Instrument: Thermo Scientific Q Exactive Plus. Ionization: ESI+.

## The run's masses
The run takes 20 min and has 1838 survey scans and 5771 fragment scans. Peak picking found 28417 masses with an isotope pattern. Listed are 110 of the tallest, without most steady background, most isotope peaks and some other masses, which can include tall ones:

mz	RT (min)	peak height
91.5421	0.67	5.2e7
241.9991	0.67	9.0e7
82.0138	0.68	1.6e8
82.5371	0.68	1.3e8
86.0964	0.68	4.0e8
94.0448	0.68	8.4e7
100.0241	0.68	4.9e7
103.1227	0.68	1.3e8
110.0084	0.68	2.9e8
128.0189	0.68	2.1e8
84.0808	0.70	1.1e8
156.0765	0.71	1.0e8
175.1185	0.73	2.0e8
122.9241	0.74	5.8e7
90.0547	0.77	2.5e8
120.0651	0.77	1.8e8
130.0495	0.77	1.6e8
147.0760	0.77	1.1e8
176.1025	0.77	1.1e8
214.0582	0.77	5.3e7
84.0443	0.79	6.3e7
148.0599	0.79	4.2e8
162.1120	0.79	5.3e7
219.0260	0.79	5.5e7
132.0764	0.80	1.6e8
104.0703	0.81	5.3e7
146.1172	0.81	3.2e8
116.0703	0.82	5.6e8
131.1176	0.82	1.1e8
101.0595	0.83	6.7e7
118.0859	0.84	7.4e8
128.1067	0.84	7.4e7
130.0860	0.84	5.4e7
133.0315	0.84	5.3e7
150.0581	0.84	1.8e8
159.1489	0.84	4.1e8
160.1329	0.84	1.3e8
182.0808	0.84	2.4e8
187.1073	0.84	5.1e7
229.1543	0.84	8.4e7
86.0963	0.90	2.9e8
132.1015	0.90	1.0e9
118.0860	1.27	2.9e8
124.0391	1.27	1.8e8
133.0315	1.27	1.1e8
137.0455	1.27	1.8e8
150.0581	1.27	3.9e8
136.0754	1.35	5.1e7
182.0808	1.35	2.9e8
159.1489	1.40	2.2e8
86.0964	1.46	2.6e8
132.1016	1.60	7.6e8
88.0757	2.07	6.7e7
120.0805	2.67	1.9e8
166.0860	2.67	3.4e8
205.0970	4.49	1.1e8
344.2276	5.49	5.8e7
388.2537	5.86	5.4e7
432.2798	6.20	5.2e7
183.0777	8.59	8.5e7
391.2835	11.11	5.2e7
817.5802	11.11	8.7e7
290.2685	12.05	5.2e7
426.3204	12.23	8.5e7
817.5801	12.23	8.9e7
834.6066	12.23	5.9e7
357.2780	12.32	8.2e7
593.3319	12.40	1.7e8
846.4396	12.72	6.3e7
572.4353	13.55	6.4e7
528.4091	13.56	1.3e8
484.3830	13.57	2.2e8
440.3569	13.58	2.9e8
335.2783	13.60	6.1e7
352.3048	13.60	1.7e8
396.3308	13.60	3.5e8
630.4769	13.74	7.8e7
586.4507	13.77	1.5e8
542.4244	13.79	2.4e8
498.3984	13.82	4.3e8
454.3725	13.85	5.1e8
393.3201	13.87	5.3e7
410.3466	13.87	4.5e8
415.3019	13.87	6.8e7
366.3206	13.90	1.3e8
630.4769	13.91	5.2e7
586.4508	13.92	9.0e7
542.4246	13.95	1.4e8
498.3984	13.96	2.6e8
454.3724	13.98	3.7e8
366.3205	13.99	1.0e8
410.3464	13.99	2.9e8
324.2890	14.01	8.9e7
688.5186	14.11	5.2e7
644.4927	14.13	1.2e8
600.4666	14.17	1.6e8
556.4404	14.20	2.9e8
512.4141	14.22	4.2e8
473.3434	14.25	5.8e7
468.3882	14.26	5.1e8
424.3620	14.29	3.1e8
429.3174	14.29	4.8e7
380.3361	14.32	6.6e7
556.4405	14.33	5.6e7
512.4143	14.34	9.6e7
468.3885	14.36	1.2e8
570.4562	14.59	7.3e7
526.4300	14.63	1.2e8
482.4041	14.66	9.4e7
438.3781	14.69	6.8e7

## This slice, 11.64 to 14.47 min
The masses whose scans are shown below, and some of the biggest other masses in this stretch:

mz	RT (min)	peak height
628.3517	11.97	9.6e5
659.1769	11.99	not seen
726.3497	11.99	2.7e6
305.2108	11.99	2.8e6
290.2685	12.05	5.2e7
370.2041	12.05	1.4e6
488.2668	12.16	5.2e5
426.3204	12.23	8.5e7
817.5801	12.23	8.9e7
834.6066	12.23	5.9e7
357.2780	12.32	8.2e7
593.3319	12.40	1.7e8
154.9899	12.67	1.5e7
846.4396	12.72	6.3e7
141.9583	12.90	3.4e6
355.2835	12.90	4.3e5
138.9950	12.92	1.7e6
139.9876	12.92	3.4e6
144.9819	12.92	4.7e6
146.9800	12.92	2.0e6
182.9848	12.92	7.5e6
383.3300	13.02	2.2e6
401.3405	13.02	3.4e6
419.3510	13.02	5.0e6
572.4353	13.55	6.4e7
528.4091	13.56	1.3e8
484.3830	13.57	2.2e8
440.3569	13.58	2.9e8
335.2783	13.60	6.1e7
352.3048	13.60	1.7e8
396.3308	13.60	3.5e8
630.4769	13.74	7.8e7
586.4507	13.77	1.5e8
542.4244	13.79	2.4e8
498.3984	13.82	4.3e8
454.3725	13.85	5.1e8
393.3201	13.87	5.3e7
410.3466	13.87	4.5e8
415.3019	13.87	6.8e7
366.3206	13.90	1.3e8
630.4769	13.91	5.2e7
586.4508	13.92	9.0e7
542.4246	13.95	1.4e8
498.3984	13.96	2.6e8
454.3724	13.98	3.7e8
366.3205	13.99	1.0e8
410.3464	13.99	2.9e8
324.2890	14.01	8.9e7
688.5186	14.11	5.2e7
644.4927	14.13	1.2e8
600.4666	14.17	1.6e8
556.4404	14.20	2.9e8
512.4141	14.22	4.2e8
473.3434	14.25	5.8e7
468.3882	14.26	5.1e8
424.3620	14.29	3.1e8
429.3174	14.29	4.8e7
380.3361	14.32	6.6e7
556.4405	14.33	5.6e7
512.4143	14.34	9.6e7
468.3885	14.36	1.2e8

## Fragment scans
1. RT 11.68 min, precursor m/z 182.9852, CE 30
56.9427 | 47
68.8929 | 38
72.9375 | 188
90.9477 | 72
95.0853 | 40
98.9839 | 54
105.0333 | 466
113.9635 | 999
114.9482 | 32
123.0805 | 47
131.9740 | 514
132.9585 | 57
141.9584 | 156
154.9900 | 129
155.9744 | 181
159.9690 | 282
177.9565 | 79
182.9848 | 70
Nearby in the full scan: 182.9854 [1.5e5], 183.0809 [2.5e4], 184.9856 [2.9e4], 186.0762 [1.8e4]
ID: Reads as inorganic or metal-containing ion.

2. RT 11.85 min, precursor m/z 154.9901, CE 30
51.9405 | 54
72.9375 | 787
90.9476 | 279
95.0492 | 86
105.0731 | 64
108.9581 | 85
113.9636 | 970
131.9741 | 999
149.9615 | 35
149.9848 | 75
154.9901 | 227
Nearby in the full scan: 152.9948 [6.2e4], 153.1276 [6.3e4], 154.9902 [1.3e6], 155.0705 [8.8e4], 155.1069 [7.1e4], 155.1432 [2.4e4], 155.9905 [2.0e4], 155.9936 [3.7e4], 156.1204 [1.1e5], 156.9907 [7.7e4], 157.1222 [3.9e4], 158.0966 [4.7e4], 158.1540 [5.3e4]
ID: Reads as inorganic or metal-containing ion.

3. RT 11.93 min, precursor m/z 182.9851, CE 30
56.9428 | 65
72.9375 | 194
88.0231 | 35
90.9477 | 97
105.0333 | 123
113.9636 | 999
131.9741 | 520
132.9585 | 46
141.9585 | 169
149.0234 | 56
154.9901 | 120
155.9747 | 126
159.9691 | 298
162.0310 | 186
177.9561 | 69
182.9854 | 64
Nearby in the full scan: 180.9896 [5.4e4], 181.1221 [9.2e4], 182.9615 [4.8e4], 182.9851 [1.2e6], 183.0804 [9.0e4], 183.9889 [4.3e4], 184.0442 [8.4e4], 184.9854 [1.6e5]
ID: Reads as inorganic or metal-containing ion.

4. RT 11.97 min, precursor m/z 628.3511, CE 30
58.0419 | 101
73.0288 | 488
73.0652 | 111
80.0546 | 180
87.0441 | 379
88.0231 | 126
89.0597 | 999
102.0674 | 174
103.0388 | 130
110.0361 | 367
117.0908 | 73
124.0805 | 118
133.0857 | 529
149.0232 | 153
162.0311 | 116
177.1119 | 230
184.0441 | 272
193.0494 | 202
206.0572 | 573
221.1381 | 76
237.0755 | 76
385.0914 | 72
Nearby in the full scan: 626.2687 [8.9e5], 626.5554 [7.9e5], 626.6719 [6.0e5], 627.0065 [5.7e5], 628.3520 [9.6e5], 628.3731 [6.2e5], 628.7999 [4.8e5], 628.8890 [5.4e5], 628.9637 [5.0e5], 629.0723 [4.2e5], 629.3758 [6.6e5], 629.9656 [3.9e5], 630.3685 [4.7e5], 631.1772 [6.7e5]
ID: Low-mass fragments fit 133.0857 C6H13O3+, 117.0908 C6H13O2+, 103.0388 C4H7O3+, 89.0597 C4H9O2+, 87.0441 C4H7O2+, 73.0652 C4H9O+, 73.0288 C3H5O2+. The spectrum may be mixed.

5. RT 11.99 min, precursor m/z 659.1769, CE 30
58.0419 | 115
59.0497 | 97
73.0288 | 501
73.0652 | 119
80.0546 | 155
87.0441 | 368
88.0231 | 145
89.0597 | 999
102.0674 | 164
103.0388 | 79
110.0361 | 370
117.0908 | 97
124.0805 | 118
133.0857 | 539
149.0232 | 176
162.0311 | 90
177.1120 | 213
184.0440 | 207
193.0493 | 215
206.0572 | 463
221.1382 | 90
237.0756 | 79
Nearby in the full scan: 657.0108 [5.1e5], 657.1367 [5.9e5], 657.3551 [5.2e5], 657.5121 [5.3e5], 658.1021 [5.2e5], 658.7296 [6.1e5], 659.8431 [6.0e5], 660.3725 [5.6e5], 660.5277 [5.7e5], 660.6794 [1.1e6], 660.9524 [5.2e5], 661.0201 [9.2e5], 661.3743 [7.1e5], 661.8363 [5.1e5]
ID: Low-mass fragments fit 133.0857 C6H13O3+, 117.0908 C6H13O2+, 103.0388 C4H7O3+, 89.0597 C4H9O2+, 87.0441 C4H7O2+, 73.0652 C4H9O+, 73.0288 C3H5O2+, 59.0497 C3H7O+. Tentative formulas, best first: C35H31O13+, score 0.18.

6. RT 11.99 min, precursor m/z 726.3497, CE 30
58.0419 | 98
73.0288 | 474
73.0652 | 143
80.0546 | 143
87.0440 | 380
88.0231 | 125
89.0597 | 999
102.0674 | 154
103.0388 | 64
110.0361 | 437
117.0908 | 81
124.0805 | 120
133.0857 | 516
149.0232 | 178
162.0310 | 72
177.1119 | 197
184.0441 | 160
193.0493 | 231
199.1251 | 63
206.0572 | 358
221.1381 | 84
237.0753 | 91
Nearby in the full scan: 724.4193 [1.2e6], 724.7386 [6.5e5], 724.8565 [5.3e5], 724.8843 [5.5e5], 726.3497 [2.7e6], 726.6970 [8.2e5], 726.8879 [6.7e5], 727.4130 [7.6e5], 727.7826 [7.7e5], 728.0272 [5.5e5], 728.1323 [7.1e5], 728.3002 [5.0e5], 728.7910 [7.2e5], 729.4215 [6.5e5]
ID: Low-mass fragments fit 133.0857 C6H13O3+, 117.0908 C6H13O2+, 103.0388 C4H7O3+, 89.0597 C4H9O2+, 87.0440 C4H7O2+, 73.0652 C4H9O+, 73.0288 C3H5O2+.

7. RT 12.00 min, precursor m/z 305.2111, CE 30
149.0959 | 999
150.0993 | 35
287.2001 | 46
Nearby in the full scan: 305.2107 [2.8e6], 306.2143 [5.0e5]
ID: Ion C19H29O3+, likely [M+H]+ of C19H28O3; structure open.
Assigned peaks:
149.0959 C10H13O+
287.2001 C19H27O2+ loss of H2O

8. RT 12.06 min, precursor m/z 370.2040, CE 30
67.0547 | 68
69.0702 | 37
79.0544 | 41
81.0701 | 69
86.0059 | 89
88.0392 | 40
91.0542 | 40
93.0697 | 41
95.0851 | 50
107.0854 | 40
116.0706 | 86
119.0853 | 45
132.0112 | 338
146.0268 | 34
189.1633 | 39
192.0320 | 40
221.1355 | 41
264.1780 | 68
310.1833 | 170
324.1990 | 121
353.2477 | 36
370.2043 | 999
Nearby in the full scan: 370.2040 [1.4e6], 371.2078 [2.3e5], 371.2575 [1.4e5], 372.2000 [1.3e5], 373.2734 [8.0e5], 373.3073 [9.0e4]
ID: Ion C19H32NO4S+, likely [M+H]+ of C19H31NO4S; structure open. Class: Carboxylic acids and derivatives.
Assigned peaks:
67.0547 C5H7+
69.0702 C5H9+
79.0544 C6H7+
81.0701 C6H9+
86.0059 C3H4NS+
88.0392 C3H6NO2+
91.0542 C7H7+
93.0697 C7H9+
95.0851 C7H11+
107.0854 C8H11+
116.0706 C5H10NO2+
119.0853 C9H11+
132.0112 C4H6NO2S+
146.0268 C5H8NO2S+
189.1633 C14H21+
192.0320 C6H10NO4S+
264.1780 C16H26NS+
310.1833 C17H28NO2S+ loss of C2H4O2
324.1990 C18H30NO2S+ loss of CH2O2
370.2043 C19H32NO4S+ (precursor)

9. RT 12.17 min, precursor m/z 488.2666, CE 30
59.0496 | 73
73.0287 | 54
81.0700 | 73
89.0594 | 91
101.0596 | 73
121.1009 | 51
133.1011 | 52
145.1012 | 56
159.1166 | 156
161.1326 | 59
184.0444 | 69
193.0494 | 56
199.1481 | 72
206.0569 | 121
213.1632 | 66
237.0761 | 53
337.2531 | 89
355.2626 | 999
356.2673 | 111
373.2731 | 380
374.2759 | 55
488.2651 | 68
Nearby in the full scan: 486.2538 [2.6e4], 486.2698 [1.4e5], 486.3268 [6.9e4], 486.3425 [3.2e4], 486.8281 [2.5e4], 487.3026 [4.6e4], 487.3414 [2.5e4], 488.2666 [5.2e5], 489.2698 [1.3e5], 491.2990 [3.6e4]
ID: Low-mass fragments fit 161.1326 C12H17+, 159.1166 C12H15+, 145.1012 C11H13+, 133.1011 C10H13+, 121.1009 C9H13+, 101.0596 C5H9O2+, 89.0594 C4H9O2+, 81.0700 C6H9+, 73.0287 C3H5O2+, 59.0496 C3H7O+.

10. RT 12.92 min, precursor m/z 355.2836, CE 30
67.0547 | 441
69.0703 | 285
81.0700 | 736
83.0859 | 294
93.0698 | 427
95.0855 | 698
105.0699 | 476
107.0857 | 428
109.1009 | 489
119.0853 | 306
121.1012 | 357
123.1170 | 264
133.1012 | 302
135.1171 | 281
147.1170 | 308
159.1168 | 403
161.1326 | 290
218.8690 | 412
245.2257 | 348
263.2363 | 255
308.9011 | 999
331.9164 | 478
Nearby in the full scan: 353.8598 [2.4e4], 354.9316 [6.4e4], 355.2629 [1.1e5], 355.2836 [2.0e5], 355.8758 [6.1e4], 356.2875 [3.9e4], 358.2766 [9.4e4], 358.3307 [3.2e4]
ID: Best ion formula, uncertain: C21H39O4+. The spectrum may be mixed.
Assigned peaks:
67.0547 C5H7+
69.0703 C5H9+
81.0700 C6H9+
83.0859 C6H11+
93.0698 C7H9+
95.0855 C7H11+
105.0699 C8H9+
107.0857 C8H11+
109.1009 C8H13+
119.0853 C9H11+
121.1012 C9H13+
123.1170 C9H15+
133.1012 C10H13+
135.1171 C10H15+
147.1170 C11H15+
159.1168 C12H15+
161.1326 C12H17+
245.2257 C18H29+
263.2363 C18H31O+ loss of C3H8O3

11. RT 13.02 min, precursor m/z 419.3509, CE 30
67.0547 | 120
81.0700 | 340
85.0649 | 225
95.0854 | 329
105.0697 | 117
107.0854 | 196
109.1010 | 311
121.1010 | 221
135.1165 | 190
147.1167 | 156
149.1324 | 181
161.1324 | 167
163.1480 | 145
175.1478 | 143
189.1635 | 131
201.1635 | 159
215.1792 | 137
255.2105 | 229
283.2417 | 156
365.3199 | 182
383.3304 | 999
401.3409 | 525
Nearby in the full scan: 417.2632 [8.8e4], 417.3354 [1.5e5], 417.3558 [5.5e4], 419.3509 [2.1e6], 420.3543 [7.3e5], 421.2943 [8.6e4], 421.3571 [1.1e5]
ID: Ion formula C27H47O3+; adduct and structure open. Class: Steroids and steroid derivatives.
Assigned peaks:
67.0547 C5H7+
81.0700 C6H9+
85.0649 C5H9O+
95.0854 C7H11+
105.0697 C8H9+
107.0854 C8H11+
109.1010 C8H13+
121.1010 C9H13+
135.1165 C10H15+
147.1167 C11H15+
149.1324 C11H17+
161.1324 C12H17+
163.1480 C12H19+
175.1478 C13H19+
189.1635 C14H21+
201.1635 C15H21+
215.1792 C16H23+
365.3199 C27H41+ loss of 3 H2O
383.3304 C27H43O+ loss of 2 H2O
401.3409 C27H45O2+ loss of H2O

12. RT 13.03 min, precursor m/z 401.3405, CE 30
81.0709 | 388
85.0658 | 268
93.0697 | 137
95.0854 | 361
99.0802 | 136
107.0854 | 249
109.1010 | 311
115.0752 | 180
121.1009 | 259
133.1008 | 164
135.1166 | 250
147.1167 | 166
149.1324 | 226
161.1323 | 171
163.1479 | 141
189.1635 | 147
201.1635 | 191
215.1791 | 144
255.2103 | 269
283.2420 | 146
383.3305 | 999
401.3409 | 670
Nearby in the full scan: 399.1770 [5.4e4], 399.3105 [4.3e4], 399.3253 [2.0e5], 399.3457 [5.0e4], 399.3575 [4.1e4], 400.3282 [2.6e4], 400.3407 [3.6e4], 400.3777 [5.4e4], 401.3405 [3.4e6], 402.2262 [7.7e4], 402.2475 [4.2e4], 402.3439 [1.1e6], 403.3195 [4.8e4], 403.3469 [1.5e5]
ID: Appears at about the same time as scan 11, and the two masses fit one molecule, C27H46O3, as [M+H]+ there and [M+H-H2O]+ here. So this ion is probably C27H45O2+.
Possible structures for C27H44O2 [M+H]+ (probability):
CC(=CO)C(=O)CCC(C)C1CCC2C3CCC4CCCCC4(C)C3CCC12C: 0.19
CC(CCC1OC1(C)C)C1CCC2C3C=CC4CC(O)CCC4(C)C3CCC12C: 0.06
CCC(=O)CCC(C)C1CCC2C3CC=C4CC(C)(O)CCC4(C)C3CCC12C: 0.04
none of these: 0.71
Assigned peaks:
93.0697 C7H9+
95.0854 C7H11+
99.0802 C6H11O+
107.0854 C8H11+
109.1010 C8H13+
115.0752 C6H11O2+
121.1009 C9H13+
133.1008 C10H13+
135.1166 C10H15+
147.1167 C11H15+
149.1324 C11H17+
161.1323 C12H17+
163.1479 C12H19+
189.1635 C14H21+
201.1635 C15H21+
215.1791 C16H23+
255.2103 C19H27+
283.2420 C21H31+
383.3305 C27H43O+ loss of H2O
401.3409 C27H45O2+ (precursor)

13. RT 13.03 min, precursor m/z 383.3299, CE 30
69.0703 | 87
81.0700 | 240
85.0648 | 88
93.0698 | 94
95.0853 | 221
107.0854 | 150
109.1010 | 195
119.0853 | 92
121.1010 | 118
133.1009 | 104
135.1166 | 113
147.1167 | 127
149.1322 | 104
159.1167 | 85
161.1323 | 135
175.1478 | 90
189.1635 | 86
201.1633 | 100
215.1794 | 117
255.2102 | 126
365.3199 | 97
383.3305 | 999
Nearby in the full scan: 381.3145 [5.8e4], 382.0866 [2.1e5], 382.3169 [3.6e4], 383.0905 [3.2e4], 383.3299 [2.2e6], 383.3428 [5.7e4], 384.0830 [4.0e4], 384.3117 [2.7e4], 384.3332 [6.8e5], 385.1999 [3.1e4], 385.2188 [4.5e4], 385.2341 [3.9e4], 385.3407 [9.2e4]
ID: Comes out with scan 11, and the two masses fit one molecule, C27H46O3, as [M+H]+ there and [M+H-2H2O]+ here. So this ion is probably C27H43O+.
Assigned peaks:
69.0703 C5H9+
81.0700 C6H9+
85.0648 C5H9O+
93.0698 C7H9+
95.0853 C7H11+
107.0854 C8H11+
109.1010 C8H13+
119.0853 C9H11+
121.1010 C9H13+
133.1009 C10H13+
135.1166 C10H15+
147.1167 C11H15+
149.1322 C11H17+
159.1167 C12H15+
161.1323 C12H17+
175.1478 C13H19+
189.1635 C14H21+
201.1633 C15H21+
215.1794 C16H23+
255.2102 C19H27+
365.3199 C27H41+ loss of H2O
383.3305 C27H43O+ (precursor)

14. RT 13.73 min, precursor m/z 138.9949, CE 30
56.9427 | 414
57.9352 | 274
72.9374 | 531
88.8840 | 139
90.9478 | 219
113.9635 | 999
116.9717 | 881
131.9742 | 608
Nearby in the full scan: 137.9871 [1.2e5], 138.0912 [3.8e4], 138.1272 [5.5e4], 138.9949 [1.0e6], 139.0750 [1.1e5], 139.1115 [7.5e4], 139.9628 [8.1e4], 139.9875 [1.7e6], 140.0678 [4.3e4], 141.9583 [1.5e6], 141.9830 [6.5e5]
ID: Reads as inorganic or metal-containing ion.

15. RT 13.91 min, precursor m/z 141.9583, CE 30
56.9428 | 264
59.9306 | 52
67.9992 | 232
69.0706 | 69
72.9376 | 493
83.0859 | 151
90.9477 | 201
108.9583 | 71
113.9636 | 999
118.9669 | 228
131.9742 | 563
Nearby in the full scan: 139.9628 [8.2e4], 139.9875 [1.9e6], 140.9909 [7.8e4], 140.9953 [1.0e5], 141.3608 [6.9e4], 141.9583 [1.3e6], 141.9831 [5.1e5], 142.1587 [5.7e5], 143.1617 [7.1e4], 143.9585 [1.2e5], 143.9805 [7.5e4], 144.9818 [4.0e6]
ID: Reads as inorganic or metal-containing ion.

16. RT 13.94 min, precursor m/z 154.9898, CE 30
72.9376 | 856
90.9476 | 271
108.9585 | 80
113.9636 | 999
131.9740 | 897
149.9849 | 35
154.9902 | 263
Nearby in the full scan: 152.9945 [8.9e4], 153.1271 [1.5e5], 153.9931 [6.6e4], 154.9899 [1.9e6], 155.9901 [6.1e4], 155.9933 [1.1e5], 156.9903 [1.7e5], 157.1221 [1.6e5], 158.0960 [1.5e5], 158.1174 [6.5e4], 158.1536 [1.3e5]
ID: Reads as inorganic or metal-containing ion.

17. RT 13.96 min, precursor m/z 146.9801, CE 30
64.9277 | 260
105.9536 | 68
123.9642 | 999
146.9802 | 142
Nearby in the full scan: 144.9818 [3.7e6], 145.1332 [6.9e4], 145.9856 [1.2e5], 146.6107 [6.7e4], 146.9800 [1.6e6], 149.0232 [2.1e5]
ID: Probably not a sample metabolite as such: magnesium adduct ion, MgC2H4N2O2Cl+.

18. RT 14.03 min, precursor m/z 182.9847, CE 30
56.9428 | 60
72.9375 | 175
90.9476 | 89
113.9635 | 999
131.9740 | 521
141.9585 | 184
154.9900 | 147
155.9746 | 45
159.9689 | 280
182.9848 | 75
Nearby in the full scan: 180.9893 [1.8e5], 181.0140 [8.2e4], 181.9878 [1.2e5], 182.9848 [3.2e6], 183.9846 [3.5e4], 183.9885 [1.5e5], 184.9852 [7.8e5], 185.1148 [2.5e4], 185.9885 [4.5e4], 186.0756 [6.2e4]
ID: Reads as inorganic or metal-containing ion.

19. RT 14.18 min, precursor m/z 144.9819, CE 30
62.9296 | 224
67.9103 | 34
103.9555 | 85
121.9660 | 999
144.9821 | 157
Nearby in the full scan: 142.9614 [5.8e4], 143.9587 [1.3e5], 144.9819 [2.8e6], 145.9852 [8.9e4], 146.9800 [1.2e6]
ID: Reads as inorganic or metal-containing ion.

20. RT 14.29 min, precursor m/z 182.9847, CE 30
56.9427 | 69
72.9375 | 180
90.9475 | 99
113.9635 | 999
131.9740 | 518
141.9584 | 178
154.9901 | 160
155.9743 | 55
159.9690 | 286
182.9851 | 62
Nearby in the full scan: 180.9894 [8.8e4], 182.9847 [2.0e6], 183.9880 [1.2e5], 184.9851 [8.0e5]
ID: Reads as inorganic or metal-containing ion.

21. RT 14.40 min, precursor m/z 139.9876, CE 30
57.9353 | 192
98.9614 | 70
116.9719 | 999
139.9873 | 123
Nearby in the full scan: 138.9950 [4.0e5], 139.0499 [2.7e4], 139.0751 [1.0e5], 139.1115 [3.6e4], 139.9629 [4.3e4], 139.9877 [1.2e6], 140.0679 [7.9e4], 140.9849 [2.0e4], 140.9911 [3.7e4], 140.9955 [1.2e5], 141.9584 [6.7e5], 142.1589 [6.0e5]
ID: Reads as inorganic or metal-containing ion.

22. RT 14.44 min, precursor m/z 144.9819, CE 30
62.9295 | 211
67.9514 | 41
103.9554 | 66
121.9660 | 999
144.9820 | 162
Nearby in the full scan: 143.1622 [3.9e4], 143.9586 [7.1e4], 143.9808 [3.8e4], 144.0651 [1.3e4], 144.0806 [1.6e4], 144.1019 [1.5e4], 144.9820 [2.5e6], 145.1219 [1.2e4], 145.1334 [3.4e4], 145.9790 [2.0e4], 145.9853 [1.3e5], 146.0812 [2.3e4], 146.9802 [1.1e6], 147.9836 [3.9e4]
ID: Reads as inorganic or metal-containing ion.

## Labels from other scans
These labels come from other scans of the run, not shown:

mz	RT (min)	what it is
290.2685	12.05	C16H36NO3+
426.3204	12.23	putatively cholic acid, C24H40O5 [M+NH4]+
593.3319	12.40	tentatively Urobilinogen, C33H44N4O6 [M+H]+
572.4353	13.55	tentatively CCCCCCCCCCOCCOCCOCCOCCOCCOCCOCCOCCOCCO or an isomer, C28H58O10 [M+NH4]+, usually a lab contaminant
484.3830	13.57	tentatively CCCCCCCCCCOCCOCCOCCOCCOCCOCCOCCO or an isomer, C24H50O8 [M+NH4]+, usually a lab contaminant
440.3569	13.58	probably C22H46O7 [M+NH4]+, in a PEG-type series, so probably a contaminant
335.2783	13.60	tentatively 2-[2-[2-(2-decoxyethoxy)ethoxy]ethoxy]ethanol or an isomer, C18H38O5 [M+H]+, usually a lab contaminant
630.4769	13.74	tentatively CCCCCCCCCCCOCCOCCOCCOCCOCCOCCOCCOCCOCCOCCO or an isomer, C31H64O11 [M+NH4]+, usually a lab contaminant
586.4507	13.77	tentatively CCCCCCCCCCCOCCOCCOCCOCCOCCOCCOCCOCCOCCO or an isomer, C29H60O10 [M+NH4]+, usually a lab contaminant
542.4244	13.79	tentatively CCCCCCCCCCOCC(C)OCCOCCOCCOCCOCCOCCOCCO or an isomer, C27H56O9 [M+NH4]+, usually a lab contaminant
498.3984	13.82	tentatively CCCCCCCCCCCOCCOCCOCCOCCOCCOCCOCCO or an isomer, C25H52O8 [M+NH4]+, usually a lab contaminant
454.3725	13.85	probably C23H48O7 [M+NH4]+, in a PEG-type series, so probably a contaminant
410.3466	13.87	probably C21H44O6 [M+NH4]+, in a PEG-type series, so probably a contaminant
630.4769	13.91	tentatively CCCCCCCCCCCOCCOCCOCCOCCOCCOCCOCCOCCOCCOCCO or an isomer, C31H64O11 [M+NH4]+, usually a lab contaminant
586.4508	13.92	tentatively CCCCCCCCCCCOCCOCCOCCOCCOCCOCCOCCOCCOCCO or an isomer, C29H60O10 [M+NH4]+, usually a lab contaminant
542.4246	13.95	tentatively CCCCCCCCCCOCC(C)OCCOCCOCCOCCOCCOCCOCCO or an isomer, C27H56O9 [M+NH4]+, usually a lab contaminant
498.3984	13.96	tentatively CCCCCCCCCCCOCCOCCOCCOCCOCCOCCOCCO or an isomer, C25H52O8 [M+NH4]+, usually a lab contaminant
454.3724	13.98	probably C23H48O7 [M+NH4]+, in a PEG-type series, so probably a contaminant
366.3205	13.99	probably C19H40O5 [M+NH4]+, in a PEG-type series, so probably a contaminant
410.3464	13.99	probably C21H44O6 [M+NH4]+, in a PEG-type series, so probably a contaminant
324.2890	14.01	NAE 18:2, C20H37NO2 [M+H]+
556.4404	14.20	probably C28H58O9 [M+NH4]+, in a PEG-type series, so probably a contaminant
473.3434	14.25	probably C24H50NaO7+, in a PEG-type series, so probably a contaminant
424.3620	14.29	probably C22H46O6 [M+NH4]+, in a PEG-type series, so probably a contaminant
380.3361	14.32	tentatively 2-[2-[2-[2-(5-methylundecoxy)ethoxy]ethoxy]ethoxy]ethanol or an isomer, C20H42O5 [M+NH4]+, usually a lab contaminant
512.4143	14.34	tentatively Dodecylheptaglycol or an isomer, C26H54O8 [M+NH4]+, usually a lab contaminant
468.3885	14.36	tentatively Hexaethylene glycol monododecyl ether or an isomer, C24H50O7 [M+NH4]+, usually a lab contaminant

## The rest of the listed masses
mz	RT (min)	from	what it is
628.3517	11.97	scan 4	not assigned
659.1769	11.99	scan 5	not assigned
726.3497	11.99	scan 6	not assigned
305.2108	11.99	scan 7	probably C19H28O3 [M+H]+
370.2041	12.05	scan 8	probably C19H31NO4S [M+H]+
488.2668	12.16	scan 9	not assigned
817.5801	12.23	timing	probably [2M+H]+ of the molecule that gives 426.3204 (putatively cholic acid)
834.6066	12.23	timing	probably [2M+NH4]+ of the molecule that gives 426.3204 (putatively cholic acid)
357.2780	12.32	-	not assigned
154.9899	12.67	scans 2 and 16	probably an inorganic or metal-containing ion
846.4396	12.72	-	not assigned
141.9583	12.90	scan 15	probably an inorganic or metal-containing ion
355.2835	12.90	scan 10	tentatively C21H39O4+ (the spectrum may be mixed)
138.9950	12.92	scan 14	probably an inorganic or metal-containing ion
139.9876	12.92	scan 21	probably an inorganic or metal-containing ion
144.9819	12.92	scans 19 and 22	probably an inorganic or metal-containing ion
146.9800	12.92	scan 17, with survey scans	probably an isotope peak of 144.9819
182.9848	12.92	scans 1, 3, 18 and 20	probably an inorganic or metal-containing ion
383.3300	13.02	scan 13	C27H43O+
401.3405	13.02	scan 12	C27H45O2+
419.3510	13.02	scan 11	C27H47O3+
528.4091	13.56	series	probably an ethoxylated polymer, in a series with steps of C2H4O
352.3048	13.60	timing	probably [M+NH4]+ of the molecule that gives 335.2783 (C18H38O5), usually a lab contaminant
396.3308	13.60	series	probably an ethoxylated polymer, in a series with steps of C2H4O
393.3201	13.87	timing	probably [M+H]+ of the molecule that gives 410.3466 (C21H44O6), in a PEG-type series, so probably a contaminant
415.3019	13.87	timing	probably [M+Na]+ of the molecule that gives 410.3466 (C21H44O6), in a PEG-type series, so probably a contaminant
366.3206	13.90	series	probably an ethoxylated polymer, in a series with steps of C2H4O
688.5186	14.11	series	probably an ethoxylated polymer, in a series with steps of C2H4O
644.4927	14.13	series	probably an ethoxylated polymer, in a series with steps of C2H4O
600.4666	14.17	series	probably an ethoxylated polymer, in a series with steps of C2H4O
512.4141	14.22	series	probably an ethoxylated polymer, in a series with steps of C2H4O
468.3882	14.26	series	probably an ethoxylated polymer, in a series with steps of C2H4O
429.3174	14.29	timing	probably [M+Na]+ of the molecule that gives 424.3620 (C22H46O6), in a PEG-type series, so probably a contaminant
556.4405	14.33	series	probably an ethoxylated polymer, in a series with steps of C2H4O

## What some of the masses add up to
- At 12.23 min, 3 masses probably come from one molecule, putatively cholic acid (C24H40O5): 426.3204 [M+NH4]+, 817.5801 [2M+H]+ and 834.6066 [2M+NH4]+.
- At 13.60 min, 2 masses probably come from one molecule, tentatively 2-[2-[2-(2-decoxyethoxy)ethoxy]ethoxy]ethanol or an isomer (C18H38O5), usually a lab contaminant: 335.2783 [M+H]+ and 352.3048 [M+NH4]+.
- At 13.87 min, 3 masses probably come from one molecule, C21H44O6, in a PEG-type series, so probably a contaminant: 410.3466 [M+NH4]+, 393.3201 [M+H]+ and 415.3019 [M+Na]+.
- At 14.29 min, 2 masses probably come from one molecule, C22H46O6, in a PEG-type series, so probably a contaminant: 424.3620 [M+NH4]+ and 429.3174 [M+Na]+.